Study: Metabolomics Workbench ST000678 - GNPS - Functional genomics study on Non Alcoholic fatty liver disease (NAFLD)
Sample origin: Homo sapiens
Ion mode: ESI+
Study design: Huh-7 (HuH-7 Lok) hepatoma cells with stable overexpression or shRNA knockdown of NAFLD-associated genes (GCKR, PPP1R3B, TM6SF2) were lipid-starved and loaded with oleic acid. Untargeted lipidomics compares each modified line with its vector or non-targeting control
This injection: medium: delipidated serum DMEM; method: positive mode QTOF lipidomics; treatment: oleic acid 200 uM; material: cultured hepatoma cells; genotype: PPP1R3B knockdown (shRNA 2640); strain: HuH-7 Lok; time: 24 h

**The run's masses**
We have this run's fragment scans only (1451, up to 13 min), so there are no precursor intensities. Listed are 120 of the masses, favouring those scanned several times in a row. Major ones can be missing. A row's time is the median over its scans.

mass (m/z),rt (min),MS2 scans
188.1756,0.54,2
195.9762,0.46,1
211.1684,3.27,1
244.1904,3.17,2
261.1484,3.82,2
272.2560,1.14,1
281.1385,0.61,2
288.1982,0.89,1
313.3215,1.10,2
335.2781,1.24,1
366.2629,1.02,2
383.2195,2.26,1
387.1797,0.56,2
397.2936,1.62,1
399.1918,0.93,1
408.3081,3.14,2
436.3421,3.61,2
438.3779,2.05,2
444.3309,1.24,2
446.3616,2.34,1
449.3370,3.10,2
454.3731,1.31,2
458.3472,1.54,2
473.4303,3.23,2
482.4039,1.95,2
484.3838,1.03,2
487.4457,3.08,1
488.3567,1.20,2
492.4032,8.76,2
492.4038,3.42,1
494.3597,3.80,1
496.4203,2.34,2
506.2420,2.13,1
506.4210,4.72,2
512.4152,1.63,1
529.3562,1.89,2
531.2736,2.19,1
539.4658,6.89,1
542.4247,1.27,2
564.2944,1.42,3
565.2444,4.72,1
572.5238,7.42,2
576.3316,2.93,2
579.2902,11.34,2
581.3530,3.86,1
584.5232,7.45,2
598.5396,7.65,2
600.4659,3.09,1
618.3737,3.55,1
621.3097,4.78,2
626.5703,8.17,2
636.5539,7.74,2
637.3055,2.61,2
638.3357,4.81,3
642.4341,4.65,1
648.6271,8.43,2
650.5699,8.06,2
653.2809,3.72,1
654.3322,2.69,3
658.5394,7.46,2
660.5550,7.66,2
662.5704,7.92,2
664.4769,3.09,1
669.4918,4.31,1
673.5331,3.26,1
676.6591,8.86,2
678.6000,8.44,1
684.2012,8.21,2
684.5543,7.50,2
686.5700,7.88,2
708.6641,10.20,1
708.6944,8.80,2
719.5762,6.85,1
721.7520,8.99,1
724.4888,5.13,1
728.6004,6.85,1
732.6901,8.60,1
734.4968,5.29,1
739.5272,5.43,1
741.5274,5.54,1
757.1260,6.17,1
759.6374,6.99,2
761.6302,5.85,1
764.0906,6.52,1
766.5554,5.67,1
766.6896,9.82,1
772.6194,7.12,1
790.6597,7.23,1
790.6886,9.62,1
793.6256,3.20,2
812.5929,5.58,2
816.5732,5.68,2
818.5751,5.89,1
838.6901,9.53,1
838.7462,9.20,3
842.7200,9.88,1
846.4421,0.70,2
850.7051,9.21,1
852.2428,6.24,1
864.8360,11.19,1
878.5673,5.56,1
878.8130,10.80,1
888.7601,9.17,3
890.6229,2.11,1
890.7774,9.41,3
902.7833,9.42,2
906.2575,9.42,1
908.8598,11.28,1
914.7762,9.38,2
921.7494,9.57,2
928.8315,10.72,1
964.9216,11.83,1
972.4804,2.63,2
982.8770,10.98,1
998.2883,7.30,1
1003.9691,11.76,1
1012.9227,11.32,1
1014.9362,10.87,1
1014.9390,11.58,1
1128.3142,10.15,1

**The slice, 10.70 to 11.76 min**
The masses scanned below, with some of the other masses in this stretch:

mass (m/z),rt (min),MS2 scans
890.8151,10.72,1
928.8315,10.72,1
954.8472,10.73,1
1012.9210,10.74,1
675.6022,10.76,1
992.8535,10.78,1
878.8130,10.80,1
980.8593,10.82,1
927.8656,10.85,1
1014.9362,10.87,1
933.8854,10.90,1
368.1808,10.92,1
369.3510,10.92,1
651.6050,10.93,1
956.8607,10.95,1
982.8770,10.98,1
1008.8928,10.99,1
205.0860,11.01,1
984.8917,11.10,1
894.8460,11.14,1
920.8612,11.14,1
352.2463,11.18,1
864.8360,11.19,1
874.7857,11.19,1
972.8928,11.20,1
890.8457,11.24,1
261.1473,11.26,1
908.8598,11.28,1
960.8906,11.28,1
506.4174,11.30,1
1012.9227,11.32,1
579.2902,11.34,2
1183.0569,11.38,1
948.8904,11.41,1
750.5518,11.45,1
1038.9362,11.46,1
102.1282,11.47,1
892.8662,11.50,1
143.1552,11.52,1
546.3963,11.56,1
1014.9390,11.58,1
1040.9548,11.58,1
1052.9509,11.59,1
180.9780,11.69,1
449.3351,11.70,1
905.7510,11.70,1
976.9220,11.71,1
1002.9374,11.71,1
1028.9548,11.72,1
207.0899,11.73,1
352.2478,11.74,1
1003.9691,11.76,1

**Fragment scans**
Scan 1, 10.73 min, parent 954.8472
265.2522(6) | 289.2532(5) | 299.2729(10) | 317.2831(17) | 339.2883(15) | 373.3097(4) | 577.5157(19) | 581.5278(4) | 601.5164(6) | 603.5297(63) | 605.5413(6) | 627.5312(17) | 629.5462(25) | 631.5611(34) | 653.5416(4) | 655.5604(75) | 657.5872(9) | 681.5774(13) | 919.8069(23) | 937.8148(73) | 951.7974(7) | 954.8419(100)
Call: The ion is C61H112NO6+.

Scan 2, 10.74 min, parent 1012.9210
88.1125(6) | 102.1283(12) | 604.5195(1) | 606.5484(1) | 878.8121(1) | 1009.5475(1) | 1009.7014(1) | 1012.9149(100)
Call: Low-mass fragments fit 102.1283 C6H16N+, 88.1125 C5H14N+.

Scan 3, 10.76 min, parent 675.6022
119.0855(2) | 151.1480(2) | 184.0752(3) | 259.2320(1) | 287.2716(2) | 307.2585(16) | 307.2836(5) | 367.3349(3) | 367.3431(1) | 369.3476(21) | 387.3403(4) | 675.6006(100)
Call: Low-mass fragments fit 151.1480 C11H19+, 119.0855 C9H11+.

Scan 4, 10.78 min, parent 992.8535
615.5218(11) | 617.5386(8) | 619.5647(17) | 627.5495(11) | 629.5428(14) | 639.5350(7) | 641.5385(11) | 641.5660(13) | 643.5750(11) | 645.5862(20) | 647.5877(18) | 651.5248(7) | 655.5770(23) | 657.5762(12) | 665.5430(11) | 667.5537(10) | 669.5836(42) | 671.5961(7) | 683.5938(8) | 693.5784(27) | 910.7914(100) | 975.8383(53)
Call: Unassigned.

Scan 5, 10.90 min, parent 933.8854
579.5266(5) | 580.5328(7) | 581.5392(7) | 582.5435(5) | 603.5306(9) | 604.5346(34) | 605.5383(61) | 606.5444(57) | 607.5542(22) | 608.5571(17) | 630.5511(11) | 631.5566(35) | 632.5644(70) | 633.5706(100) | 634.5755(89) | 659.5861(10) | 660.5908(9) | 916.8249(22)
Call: Best ion formula, uncertain: C60H117O6+. Another ion of the same compound would help confirm this.

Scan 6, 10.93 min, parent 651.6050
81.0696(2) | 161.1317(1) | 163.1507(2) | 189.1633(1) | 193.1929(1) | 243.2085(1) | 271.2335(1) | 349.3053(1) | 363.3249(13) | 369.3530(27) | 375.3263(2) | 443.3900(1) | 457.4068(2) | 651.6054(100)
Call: Tentatively the lipid CE 18:1 (C45H78O2, [M+H]+). Estimated probability 0.59.
Peak assignments:
651.6054: C45H79O2+ (precursor)
457.4068: C31H53O2+
443.3900: C30H51O2+
375.3263: C25H43O2+
369.3530: C27H45+
363.3249: C24H43O2+
189.1633: C14H21+
161.1317: C12H17+
81.0696: C6H9+

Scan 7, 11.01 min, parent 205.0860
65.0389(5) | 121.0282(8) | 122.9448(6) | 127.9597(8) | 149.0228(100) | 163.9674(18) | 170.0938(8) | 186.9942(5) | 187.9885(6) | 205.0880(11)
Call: [M+H-H2O]+ of C12H14O4; probably Monobutyl phthalate, CCCCOC(=O)c1ccccc1C(=O)O or a near isomer. Estimated probability 0.83. Class: Benzene and substituted derivatives.
Structure candidates for C12H14O4 [M+H-H2O]+, most likely first:
Monobutyl phthalate, CCCCOC(=O)c1ccccc1C(=O)O (0.39)
none of these (0.61)
Peak assignments:
205.0880: C12H13O3+ (precursor)
149.0228: C8H5O3+ (C4H8 lost)
121.0282: C7H5O2+ (C5H8O lost)
65.0389: C5H5+

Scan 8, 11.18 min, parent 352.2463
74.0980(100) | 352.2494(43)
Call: The ion is C20H34NO4+. A better scan would help confirm this.

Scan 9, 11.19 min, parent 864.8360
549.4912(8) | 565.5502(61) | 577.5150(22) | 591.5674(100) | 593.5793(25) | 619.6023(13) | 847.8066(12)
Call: Best ion formula, uncertain: C55H110NO5+.
Peak assignments:
847.8066: C55H107O5+ (NH3 lost)
619.6023: C41H79O3+
591.5674: C39H75O3+

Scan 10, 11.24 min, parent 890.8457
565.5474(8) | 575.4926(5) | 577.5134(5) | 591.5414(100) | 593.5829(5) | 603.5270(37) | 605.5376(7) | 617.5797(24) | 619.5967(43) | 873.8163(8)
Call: Best ion formula, uncertain: C57H112NO5+. A better scan would help confirm this.

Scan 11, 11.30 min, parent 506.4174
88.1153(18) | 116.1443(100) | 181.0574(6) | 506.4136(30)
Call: Low-mass fragments fit 116.1443 C7H18N+. Ranked ion formulas (unconfirmed): C31H56NO4+, score 0.21.

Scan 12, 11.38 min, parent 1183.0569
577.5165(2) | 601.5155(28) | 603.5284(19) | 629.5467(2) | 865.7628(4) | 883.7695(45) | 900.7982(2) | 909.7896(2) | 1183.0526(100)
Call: Ion C75H140NO8+, likely [M+NH4]+ of C75H136O8; structure open.

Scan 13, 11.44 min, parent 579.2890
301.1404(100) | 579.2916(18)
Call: The ion is C32H44NaO8+. A better scan would help confirm this. Estimated probability 0.97.
Peak assignments:
579.2916: C32H44NaO8+ (precursor)
301.1404: C16H22NaO4+

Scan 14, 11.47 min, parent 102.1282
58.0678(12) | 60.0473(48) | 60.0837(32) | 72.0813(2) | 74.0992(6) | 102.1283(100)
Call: Best ion formula, uncertain: C6H16N+. May be an in-source fragment.

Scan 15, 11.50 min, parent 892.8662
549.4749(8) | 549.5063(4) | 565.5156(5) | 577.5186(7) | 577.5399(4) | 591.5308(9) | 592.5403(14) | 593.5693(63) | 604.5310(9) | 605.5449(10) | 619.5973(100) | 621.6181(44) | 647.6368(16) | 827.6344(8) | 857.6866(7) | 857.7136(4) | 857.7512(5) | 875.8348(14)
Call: The ion is C57H114NO5+. A better scan would help confirm this.

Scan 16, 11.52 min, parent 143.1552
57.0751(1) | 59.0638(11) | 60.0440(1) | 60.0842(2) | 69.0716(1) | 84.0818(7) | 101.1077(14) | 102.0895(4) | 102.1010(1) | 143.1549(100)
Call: Neutral losses: C3H6 to 101.1077, C3H9N to 84.0818. Low-mass fragments fit 101.1077 C5H13N2+, 84.0818 C5H10N+. Possible markers: 84.0818 (lysine or pipecolate immonium).

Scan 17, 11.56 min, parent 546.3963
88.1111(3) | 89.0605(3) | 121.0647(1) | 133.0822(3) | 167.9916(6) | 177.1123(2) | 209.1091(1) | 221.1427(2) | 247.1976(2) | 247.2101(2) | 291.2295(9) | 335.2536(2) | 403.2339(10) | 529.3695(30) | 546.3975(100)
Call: Neutral losses: NH3 to 529.3695. Low-mass fragments fit 89.0605 C4H9O2+, 88.1111 C5H14N+.

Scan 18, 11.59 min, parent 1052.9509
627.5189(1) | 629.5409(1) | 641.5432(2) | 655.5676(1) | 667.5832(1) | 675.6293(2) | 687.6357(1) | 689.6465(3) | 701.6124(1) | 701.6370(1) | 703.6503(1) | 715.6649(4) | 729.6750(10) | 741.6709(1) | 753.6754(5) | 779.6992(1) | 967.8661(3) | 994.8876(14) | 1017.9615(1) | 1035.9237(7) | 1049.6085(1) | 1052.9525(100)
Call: Best ion formula, uncertain: C68H126NO6+.
Peak assignments:
1052.9525: C68H126NO6+ (precursor)
994.8876: C65H118O6+•
967.8661: C63H115O6+ (C5H11N lost)
753.6754: C50H89O4+
741.6709: C49H89O4+
729.6750: C48H89O4+
715.6649: C47H87O4+
701.6124: C45H81O5+
689.6465: C45H85O4+
675.6293: C44H83O4+
667.5832: C41H79O6+
655.5676: C43H75O4+

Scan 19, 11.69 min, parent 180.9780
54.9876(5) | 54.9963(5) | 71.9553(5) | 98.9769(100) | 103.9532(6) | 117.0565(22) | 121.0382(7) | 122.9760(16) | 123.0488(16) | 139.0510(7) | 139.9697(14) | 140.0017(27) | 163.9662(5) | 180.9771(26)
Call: Likely inorganic or metal-containing ion. Estimated probability 0.80.

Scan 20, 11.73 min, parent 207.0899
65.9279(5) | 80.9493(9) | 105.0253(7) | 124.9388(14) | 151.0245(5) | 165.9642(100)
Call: Likely inorganic or metal-containing ion. Estimated probability 0.80.

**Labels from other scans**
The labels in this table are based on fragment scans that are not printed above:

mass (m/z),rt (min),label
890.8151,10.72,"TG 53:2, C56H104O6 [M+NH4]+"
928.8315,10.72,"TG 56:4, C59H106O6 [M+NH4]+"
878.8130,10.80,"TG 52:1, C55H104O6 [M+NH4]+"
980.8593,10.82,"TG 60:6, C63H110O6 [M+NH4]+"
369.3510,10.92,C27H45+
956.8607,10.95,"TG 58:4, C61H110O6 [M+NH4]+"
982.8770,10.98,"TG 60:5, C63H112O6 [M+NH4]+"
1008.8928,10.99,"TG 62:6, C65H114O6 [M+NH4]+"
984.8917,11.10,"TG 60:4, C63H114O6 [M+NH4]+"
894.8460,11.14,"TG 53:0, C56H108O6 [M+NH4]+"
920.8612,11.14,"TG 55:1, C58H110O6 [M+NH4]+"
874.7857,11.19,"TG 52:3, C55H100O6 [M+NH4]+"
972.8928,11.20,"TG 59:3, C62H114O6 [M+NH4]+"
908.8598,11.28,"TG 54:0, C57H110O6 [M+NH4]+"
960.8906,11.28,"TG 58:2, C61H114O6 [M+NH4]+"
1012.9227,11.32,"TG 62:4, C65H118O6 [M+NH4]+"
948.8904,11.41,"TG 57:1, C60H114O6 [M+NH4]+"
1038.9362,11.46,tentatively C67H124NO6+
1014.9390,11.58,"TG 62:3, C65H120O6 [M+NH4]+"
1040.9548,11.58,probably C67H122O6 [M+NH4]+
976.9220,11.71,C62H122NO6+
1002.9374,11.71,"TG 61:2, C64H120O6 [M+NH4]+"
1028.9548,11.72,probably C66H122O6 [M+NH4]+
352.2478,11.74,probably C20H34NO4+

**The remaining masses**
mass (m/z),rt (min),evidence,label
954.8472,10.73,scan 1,probably C61H112NO6+
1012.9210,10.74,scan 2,unlabelled
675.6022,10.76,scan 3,unlabelled
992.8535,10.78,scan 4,unlabelled
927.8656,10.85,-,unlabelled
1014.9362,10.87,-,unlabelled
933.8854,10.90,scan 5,tentatively C60H117O6+
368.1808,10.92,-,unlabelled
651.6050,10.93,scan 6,"tentatively CE 18:1, C45H78O2 [M+H]+"
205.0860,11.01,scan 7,"likely Monobutyl phthalate or an isomer, C12H14O4 [M+H-H2O]+, usually a lab contaminant"
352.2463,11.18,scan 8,probably C20H34NO4+
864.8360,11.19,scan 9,tentatively C55H110NO5+
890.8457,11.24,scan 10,tentatively C57H112NO5+
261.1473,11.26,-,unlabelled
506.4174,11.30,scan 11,unlabelled
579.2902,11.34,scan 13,probably C32H44NaO8+
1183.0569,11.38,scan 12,probably C75H136O8 [M+NH4]+
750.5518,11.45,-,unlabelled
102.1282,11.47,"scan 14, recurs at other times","tentatively C6H16N+ (perhaps background, or a peak's tail)"
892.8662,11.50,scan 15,probably C57H114NO5+
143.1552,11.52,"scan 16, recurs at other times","unlabelled (perhaps background, or a peak's tail)"
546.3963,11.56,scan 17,unlabelled
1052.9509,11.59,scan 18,tentatively C68H126NO6+
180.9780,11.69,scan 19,probably an inorganic or metal-containing ion
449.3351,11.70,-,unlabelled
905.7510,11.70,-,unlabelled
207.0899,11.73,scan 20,probably an inorganic or metal-containing ion
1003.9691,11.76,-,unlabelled